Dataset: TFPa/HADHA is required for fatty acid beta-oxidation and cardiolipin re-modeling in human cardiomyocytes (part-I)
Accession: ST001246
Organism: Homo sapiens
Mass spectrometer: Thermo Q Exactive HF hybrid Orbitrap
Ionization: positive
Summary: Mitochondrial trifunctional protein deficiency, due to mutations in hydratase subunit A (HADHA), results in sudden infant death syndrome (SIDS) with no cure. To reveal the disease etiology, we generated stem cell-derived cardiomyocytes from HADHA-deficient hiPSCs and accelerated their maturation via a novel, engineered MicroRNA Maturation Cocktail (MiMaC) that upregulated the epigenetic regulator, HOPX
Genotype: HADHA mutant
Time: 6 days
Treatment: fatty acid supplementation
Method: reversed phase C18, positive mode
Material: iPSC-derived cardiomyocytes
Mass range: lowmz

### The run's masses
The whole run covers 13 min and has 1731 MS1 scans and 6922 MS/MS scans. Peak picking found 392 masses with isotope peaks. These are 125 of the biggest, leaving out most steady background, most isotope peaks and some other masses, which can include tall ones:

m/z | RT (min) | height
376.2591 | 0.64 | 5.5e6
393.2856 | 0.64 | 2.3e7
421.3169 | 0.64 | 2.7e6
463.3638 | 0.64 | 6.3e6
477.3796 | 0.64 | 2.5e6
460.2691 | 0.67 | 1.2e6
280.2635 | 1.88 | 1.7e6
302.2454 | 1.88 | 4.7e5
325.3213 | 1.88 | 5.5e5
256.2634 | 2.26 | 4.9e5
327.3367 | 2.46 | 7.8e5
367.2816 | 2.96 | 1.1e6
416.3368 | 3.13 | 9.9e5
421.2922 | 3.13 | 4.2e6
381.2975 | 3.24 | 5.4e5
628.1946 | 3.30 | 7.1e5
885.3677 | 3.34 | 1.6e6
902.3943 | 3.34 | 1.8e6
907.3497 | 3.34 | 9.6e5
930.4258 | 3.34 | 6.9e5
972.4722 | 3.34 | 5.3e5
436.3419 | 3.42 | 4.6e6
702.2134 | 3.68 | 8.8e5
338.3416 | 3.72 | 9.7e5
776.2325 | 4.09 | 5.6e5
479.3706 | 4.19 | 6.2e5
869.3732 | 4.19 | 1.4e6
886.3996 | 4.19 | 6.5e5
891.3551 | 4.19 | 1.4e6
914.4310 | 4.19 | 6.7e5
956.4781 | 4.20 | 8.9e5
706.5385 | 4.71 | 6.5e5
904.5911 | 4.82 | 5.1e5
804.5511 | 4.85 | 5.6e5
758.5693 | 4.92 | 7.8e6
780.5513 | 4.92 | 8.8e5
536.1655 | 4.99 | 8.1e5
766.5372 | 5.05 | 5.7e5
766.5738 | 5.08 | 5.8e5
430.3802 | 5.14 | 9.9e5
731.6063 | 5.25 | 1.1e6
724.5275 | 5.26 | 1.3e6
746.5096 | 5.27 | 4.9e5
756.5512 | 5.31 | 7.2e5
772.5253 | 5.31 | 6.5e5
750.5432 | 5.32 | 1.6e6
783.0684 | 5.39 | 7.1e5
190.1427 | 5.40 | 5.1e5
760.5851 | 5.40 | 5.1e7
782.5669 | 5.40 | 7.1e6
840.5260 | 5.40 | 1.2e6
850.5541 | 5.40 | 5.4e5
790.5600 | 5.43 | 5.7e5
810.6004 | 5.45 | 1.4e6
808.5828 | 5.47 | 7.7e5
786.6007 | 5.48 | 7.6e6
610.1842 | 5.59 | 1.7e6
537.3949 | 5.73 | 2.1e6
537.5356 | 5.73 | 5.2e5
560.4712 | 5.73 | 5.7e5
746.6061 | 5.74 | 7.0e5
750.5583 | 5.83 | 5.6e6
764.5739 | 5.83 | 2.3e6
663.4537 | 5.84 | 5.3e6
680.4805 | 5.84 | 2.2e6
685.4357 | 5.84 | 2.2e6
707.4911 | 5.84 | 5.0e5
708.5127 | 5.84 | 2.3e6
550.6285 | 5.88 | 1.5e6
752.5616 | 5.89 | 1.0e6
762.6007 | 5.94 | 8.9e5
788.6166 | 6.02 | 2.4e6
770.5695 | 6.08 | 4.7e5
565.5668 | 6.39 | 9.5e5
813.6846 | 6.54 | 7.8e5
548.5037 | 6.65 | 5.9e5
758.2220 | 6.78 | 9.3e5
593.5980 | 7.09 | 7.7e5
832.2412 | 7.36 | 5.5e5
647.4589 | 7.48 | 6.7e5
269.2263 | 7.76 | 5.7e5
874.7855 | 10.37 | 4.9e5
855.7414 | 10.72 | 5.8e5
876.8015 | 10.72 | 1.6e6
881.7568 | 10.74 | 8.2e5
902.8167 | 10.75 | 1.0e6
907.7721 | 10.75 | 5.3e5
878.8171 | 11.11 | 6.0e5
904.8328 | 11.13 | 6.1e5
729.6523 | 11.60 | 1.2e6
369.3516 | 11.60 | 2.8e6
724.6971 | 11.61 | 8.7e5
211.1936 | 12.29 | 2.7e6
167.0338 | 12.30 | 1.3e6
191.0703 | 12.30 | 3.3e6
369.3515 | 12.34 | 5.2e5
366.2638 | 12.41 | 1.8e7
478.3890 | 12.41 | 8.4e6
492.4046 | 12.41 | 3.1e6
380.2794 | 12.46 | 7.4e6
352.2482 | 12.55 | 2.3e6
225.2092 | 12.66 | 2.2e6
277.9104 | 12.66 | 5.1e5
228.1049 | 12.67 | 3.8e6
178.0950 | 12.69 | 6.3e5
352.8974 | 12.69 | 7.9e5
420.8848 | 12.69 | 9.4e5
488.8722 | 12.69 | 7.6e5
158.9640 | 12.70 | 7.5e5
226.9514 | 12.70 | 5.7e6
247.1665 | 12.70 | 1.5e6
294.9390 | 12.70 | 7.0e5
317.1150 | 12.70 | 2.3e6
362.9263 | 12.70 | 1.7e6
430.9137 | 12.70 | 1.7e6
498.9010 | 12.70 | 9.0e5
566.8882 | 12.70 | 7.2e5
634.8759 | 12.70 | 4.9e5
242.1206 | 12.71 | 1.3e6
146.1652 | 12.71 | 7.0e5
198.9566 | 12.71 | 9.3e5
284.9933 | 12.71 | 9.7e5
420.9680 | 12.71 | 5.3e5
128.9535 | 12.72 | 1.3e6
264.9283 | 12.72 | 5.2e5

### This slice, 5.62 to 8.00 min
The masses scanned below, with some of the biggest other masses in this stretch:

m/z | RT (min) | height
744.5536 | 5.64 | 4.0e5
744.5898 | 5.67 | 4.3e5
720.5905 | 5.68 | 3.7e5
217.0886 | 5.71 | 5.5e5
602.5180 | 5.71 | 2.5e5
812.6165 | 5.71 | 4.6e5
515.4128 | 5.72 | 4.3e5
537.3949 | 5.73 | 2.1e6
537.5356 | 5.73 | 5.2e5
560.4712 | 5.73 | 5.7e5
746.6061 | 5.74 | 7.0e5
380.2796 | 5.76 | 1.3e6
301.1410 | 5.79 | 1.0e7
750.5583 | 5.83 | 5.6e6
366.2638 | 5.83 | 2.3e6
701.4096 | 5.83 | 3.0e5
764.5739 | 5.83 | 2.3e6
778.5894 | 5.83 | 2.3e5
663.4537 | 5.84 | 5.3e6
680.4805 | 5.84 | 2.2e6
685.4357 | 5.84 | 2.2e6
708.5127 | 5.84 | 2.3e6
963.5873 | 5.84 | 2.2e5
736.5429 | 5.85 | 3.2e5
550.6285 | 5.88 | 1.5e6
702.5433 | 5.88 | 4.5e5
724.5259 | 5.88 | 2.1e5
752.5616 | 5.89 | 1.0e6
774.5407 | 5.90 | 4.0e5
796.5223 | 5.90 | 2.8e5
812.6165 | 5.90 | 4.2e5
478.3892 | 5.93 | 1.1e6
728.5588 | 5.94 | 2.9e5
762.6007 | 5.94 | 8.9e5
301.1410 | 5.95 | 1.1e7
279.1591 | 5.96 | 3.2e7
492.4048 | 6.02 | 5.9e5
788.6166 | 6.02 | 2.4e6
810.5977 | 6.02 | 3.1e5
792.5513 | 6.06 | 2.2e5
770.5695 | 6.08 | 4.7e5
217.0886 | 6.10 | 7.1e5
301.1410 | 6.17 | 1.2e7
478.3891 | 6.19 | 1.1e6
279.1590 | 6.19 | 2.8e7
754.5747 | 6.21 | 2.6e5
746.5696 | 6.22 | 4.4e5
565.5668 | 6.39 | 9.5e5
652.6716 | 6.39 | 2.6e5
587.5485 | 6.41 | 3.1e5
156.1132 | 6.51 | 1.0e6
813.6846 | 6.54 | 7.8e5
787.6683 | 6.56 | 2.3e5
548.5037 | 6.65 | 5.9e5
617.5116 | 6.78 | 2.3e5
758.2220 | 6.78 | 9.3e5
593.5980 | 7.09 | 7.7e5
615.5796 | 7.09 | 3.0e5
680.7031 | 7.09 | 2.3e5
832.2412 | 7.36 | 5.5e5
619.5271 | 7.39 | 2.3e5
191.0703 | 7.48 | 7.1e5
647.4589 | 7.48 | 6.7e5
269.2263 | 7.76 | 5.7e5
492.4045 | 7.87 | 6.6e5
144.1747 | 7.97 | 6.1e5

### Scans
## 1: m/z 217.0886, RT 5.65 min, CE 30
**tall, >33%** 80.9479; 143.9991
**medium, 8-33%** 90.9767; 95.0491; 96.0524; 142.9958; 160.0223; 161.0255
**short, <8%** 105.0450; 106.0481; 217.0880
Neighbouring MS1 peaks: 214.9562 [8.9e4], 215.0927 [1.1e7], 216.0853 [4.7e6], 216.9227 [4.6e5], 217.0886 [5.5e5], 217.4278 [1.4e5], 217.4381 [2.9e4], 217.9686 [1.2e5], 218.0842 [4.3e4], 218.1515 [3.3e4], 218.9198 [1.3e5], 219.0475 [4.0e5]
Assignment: By mass alone: 95.0491 C6H7O+. The spectrum may be mixed.

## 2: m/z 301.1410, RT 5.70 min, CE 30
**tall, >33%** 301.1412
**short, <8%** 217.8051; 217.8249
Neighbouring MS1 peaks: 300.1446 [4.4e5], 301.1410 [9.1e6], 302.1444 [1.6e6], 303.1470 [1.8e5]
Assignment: The ion is C16H22NaO4+. This ion alone may not settle the call.

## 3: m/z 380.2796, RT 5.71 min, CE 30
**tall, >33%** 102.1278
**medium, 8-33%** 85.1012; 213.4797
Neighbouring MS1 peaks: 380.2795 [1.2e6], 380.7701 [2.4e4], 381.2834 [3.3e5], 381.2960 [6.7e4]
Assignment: Best ion formula, uncertain: C22H38NO4+.
Assigned peaks:
  102.1278: C6H16N+
  85.1012: C6H13+

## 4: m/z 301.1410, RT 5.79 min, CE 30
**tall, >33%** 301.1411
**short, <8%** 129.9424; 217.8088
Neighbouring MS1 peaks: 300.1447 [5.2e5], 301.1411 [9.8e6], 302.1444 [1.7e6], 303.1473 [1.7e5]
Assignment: The ion is C16H22NaO4+. This ion alone may not settle the call.

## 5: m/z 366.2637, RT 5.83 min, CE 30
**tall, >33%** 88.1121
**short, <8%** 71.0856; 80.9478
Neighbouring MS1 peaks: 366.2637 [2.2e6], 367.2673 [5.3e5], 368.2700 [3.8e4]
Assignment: Best ion formula, uncertain: C21H36NO4+.
Assigned peaks:
  88.1121: C5H14N+
  71.0856: C5H11+

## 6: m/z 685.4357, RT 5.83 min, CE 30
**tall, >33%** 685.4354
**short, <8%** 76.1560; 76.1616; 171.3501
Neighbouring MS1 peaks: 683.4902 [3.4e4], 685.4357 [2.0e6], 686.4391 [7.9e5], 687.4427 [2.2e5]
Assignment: Best ion formula, uncertain: C42H63NaO4P+. This ion alone may not settle the call.

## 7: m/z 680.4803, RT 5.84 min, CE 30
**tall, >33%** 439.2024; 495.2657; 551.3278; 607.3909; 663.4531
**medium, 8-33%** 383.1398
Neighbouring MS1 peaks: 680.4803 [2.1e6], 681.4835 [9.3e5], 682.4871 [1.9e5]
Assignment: Elutes with scan 6, and together they fit one molecule, C42H63O4P, as [M+Na]+ there and [M+NH4]+ here. [M+NH4]+ of C42H63O4P, probably Tris(2,4-di-tert-butylphenyl)phosphate, CC(C)(C)c1ccc(OP(=O)(Oc2ccc(C(C)(C)C)cc2C(C)(C)C)Oc2ccc(C(C)(C)C)cc2C(C)(C)C)c(C(C)(C)C)c1.
Assigned peaks:
  663.4531: C42H64O4P+ loss of NH3
  607.3909: C38H56O4P+ loss of C4H11N
  551.3278: C34H48O4P+
  495.2657: C30H40O4P+
  439.2024: C26H32O4P+
  383.1398: C22H24O4P+
Candidates for C42H63O4P [M+NH4]+, with the chance of each:
  Tris(2,4-di-tert-butylphenyl)phosphate, CC(C)(C)c1ccc(OP(=O)(Oc2ccc(C(C)(C)C)cc2C(C)(C)C)Oc2ccc(C(C)(C)C)cc2C(C)(C)C)c(C(C)(C)C)c1: 71%
  tris(3,5-ditert-butylphenyl) phosphate, CC(C)(C)c1cc(OP(=O)(Oc2cc(C(C)(C)C)cc(C(C)(C)C)c2)Oc2cc(C(C)(C)C)cc(C(C)(C)C)c2)cc(C(C)(C)C)c1: 4%
  not listed: 25%

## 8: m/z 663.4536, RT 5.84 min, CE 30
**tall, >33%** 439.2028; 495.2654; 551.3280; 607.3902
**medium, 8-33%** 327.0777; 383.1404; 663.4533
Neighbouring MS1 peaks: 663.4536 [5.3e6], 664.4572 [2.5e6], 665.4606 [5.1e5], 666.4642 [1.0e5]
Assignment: Elutes with scan 7, and together they fit one molecule, C42H63O4P, as [M+NH4]+ there and [M+H]+ here. [M+H]+ of Tris(2,4-di-tert-butylphenyl)phosphate (C42H63O4P); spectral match. CC(C)(C)c1ccc(OP(=O)(Oc2ccc(C(C)(C)C)cc2C(C)(C)C)Oc2ccc(C(C)(C)C)cc2C(C)(C)C)c(C(C)(C)C)c1.
Assigned peaks:
  663.4533: C42H64O4P+ (precursor)
  607.3902: C38H56O4P+ loss of C4H8
  551.3280: C34H48O4P+
  495.2654: C30H40O4P+
  439.2028: C26H32O4P+
  383.1404: C22H24O4P+

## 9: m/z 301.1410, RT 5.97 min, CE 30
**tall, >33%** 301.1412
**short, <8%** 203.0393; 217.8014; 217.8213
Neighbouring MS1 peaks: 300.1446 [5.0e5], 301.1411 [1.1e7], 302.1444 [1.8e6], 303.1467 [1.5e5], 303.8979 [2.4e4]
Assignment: The ion is C16H22NaO4+. A better scan would help confirm this.

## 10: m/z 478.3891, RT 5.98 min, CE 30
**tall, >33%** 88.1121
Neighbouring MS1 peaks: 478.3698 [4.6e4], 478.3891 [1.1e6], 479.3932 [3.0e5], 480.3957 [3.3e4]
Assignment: The ion is C29H52NO4+.
Assigned peaks:
  88.1121: C5H14N+

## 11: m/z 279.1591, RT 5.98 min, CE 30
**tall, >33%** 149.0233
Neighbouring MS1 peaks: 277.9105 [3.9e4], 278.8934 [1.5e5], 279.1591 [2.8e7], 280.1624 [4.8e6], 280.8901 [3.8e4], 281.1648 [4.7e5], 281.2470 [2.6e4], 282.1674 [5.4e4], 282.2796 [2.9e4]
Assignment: [M+H]+ of C16H22O4; a weak lead is Dibutyl phthalate, CCCCOC(=O)c1ccccc1C(=O)OCCCC or something close to it.
Assigned peaks:
  149.0233: C8H5O3+
Candidates for C16H22O4 [M+H]+, with the chance of each:
  Dibutyl phthalate, CCCCOC(=O)c1ccccc1C(=O)OCCCC: 48%
  Diisobutyl phthalate, CC(C)COC(=O)c1ccccc1C(=O)OCC(C)C: 7%
  Octyl hydrogen phthalate, CCCCCCCCOC(=O)c1ccccc1C(=O)O: 5%
  Butyl isobutyl phthalate, CCCCOC(=O)c1ccccc1C(=O)OCC(C)C: 3%
  not listed: 37%

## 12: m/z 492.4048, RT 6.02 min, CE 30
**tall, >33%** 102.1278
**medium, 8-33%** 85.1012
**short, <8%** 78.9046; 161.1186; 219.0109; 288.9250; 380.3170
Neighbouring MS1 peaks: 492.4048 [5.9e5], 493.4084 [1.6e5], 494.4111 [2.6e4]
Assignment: Best ion formula, uncertain: C30H54NO4+.
Assigned peaks:
  102.1278: C6H16N+
  85.1012: C6H13+

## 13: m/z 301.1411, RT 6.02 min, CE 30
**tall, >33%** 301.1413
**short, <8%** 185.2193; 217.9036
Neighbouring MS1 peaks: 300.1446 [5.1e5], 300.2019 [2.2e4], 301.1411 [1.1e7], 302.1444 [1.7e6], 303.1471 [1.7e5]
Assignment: The ion is C16H22NaO4+. A better scan would help confirm this.

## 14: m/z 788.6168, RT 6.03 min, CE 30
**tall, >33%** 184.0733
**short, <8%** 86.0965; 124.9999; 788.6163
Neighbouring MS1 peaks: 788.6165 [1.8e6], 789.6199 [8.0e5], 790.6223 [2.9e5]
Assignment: Lipid PC 36:1 (C44H86NO8P, [M+H]+); chains and positions are not fixed.
Assigned peaks:
  788.6163: C44H87NO8P+ (precursor)
  184.0733: C5H15NO4P+
  86.0965: C5H12N+

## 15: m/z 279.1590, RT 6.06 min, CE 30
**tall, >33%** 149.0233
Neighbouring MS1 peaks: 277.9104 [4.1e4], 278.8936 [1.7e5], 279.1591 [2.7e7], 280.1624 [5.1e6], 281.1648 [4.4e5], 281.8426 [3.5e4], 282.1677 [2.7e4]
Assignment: [M+H]+ of C16H22O4; a weak lead is Dibutyl phthalate, CCCCOC(=O)c1ccccc1C(=O)OCCCC or something close to it. Class: Benzene and substituted derivatives.
Assigned peaks:
  149.0233: C8H5O3+
Candidates for C16H22O4 [M+H]+, with the chance of each:
  Dibutyl phthalate, CCCCOC(=O)c1ccccc1C(=O)OCCCC: 47%
  Octyl hydrogen phthalate, CCCCCCCCOC(=O)c1ccccc1C(=O)O: 6%
  Diisobutyl phthalate, CC(C)COC(=O)c1ccccc1C(=O)OCC(C)C: 5%
  not listed: 42%

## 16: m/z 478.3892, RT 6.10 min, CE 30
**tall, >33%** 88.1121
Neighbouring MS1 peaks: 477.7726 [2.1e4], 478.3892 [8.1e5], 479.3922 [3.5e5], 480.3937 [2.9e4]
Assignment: Best ion formula, uncertain: C29H52NO4+.
Assigned peaks:
  88.1121: C5H14N+

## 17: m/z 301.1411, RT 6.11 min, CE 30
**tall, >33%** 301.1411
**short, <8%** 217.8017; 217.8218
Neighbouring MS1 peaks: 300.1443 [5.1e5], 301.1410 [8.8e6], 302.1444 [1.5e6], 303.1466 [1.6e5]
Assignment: The ion is C16H22NaO4+. A better scan would help confirm this.

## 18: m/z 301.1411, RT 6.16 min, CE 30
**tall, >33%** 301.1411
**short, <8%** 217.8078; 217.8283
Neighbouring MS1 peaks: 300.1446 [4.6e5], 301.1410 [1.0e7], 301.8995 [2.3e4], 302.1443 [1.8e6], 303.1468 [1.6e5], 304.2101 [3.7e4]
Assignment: The ion is C16H22NaO4+. A better scan would help confirm this.

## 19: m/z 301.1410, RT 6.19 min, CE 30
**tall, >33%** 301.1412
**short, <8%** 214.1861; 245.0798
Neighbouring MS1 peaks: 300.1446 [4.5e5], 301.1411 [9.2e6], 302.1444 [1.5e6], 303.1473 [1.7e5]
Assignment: The ion is C16H22NaO4+. A better scan would help confirm this.

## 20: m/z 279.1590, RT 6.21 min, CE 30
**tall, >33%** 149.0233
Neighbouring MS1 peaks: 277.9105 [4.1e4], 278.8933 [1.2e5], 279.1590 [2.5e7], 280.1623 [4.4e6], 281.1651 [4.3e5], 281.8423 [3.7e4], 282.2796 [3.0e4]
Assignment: [M+H]+ of C16H22O4; a weak lead is Dibutyl phthalate, CCCCOC(=O)c1ccccc1C(=O)OCCCC or something close to it. A better scan would help confirm this.
Assigned peaks:
  149.0233: C8H5O3+
Candidates for C16H22O4 [M+H]+, with the chance of each:
  Dibutyl phthalate, CCCCOC(=O)c1ccccc1C(=O)OCCCC: 43%
  Diisobutyl phthalate, CC(C)COC(=O)c1ccccc1C(=O)OCC(C)C: 6%
  Octyl hydrogen phthalate, CCCCCCCCOC(=O)c1ccccc1C(=O)O: 5%
  Butyl isobutyl phthalate, CCCCOC(=O)c1ccccc1C(=O)OCC(C)C: 3%
  not listed: 43%

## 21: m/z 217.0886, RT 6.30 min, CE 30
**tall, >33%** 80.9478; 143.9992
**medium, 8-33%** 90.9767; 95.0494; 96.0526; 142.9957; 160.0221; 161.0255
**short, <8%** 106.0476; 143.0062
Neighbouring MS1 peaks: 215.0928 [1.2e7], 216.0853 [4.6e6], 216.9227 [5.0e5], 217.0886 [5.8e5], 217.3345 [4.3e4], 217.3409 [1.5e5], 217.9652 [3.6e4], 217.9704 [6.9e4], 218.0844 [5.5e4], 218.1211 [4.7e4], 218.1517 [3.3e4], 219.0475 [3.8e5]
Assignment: By mass alone: 95.0494 C6H7O+. The spectrum may be mixed.

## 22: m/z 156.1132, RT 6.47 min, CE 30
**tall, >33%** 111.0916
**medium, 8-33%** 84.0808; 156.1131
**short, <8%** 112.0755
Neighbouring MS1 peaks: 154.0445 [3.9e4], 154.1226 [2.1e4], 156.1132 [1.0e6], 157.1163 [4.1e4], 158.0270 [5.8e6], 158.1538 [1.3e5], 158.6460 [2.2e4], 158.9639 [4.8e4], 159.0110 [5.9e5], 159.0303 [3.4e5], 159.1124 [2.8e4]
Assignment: Likely formula C7H13N3O ([M+H]+, ion C7H14N3O+).
Assigned peaks:
  156.1131: C7H14N3O+ (precursor)
  112.0755: C6H10NO+ loss of CH4N2
  111.0916: C6H11N2+ loss of CH3NO
  84.0808: C5H10N+ loss of C2H4N2O

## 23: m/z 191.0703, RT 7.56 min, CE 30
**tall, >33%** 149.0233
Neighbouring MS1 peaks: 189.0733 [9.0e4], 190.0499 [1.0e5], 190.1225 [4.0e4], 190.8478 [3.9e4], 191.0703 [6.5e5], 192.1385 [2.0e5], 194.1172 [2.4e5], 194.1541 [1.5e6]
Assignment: The ion is C11H11O3+.
Assigned peaks:
  149.0233: C8H5O3+ loss of C3H6
Candidates for C11H12O4 [M+H-H2O]+, with the chance of each:
  2-propoxycarbonylbenzoic acid, CCCOC(=O)c1ccccc1C(=O)O: 40%
  not listed: 60%

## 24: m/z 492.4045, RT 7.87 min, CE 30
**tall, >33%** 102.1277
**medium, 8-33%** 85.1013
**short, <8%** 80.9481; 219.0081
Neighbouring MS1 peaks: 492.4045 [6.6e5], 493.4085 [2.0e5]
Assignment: Best ion formula, uncertain: C30H54NO4+.
Assigned peaks:
  102.1277: C6H16N+
  85.1013: C6H13+

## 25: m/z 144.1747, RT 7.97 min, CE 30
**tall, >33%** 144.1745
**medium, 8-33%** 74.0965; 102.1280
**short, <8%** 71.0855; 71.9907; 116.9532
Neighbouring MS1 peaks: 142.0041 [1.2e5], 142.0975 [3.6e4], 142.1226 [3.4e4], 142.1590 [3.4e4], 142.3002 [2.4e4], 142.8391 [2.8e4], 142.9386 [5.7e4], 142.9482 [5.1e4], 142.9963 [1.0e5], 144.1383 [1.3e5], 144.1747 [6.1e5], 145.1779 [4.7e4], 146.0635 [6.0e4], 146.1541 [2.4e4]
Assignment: Likely formula C9H21N ([M+H]+, ion C9H22N+).
Assigned peaks:
  144.1745: C9H22N+ (precursor)
  102.1280: C6H16N+ loss of C3H6
  74.0965: C4H12N+ loss of C5H10
  71.0855: C5H11+ loss of C4H11N

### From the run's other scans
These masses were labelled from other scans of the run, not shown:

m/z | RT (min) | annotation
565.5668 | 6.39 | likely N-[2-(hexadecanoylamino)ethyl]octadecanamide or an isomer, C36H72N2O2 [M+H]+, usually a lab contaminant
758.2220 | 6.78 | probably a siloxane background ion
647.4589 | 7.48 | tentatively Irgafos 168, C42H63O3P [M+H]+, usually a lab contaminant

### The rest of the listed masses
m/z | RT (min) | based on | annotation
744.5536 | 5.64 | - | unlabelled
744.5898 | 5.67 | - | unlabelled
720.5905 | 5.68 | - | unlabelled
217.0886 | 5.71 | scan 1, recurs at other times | unlabelled (perhaps background, or a peak's tail)
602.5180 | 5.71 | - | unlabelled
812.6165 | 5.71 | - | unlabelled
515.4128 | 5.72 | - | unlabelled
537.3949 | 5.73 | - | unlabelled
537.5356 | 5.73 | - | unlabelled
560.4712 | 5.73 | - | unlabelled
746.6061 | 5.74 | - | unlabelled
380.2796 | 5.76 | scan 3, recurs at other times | tentatively C22H38NO4+ (perhaps background, or a peak's tail)
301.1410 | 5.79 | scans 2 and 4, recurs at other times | probably C16H22NaO4+ (perhaps background, or a peak's tail)
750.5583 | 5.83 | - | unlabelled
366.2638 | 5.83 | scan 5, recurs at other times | tentatively C21H36NO4+ (perhaps background, or a peak's tail)
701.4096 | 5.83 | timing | probably [M+K]+ of the molecule that gives 663.4537 (putatively Tris(2,4-di-tert-butylphenyl)phosphate), usually a lab contaminant
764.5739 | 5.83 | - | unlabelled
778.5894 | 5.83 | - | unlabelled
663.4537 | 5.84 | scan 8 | putatively Tris(2,4-di-tert-butylphenyl)phosphate, C42H63O4P [M+H]+, usually a lab contaminant
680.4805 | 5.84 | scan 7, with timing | probably [M+NH4]+ of the molecule that gives 663.4537 (putatively Tris(2,4-di-tert-butylphenyl)phosphate), usually a lab contaminant
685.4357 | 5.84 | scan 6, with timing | probably [M+Na]+ of the molecule that gives 663.4537 (putatively Tris(2,4-di-tert-butylphenyl)phosphate), usually a lab contaminant
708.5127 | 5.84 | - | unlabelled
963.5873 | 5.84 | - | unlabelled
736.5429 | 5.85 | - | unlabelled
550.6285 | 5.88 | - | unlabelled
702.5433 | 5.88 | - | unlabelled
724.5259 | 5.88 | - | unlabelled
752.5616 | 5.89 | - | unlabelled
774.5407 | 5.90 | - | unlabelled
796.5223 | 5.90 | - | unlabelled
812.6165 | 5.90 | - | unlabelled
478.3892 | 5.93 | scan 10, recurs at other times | C29H52NO4+ (perhaps background, or a peak's tail)
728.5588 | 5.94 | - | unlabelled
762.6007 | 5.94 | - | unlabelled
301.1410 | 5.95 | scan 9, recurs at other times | probably C16H22NaO4+ (perhaps background, or a peak's tail)
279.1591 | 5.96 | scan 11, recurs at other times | tentatively Dibutyl phthalate or an isomer, C16H22O4 [M+H]+, usually a lab contaminant (perhaps background, or a peak's tail)
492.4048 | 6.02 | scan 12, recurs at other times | tentatively C30H54NO4+ (perhaps background, or a peak's tail)
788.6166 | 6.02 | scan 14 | PC 36:1, C44H86NO8P [M+H]+
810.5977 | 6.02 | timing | probably [M+Na]+ of the molecule that gives 788.6166 (PC 36:1)
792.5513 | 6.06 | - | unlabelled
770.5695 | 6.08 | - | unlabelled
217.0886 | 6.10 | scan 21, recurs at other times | unlabelled (perhaps background, or a peak's tail)
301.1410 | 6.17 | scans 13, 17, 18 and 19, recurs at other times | probably C16H22NaO4+ (perhaps background, or a peak's tail)
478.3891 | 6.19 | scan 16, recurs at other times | tentatively C29H52NO4+ (perhaps background, or a peak's tail)
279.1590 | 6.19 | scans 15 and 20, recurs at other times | tentatively Dibutyl phthalate or an isomer, C16H22O4 [M+H]+, usually a lab contaminant (perhaps background, or a peak's tail)
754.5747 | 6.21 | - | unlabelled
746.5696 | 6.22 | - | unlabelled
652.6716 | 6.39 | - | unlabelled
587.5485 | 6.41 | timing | probably [M+Na]+ of the molecule that gives 565.5668 (likely N-[2-(hexadecanoylamino)ethyl]octadecanamide or an isomer), usually a lab contaminant
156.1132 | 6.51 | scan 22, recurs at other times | probably C7H13N3O [M+H]+ (perhaps background, or a peak's tail)
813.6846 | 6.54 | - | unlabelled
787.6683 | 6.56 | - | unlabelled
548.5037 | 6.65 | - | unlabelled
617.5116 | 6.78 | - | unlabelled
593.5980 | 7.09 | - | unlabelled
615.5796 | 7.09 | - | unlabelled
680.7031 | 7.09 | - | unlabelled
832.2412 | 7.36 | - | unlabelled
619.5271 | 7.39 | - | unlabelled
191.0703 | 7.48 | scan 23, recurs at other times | C11H11O3+ (perhaps background, or a peak's tail)
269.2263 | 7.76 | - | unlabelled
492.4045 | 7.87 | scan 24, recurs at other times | tentatively C30H54NO4+ (perhaps background, or a peak's tail)
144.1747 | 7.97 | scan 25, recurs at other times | probably C9H21N [M+H]+ (perhaps background, or a peak's tail)

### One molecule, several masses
- At 5.84 min, 4 masses probably come from one molecule, putatively Tris(2,4-di-tert-butylphenyl)phosphate (C42H63O4P), usually a lab contaminant: 663.4537 [M+H]+, 685.4357 [M+Na]+, 680.4805 [M+NH4]+ and 701.4096 [M+K]+.
- At 6.02 min, 2 masses probably come from one molecule, PC 36:1 (C44H86NO8P): 788.6166 [M+H]+ and 810.5977 [M+Na]+.
- At 6.39 min, 2 masses probably come from one molecule, likely N-[2-(hexadecanoylamino)ethyl]octadecanamide or an isomer (C36H72N2O2), usually a lab contaminant: 565.5668 [M+H]+ and 587.5485 [M+Na]+.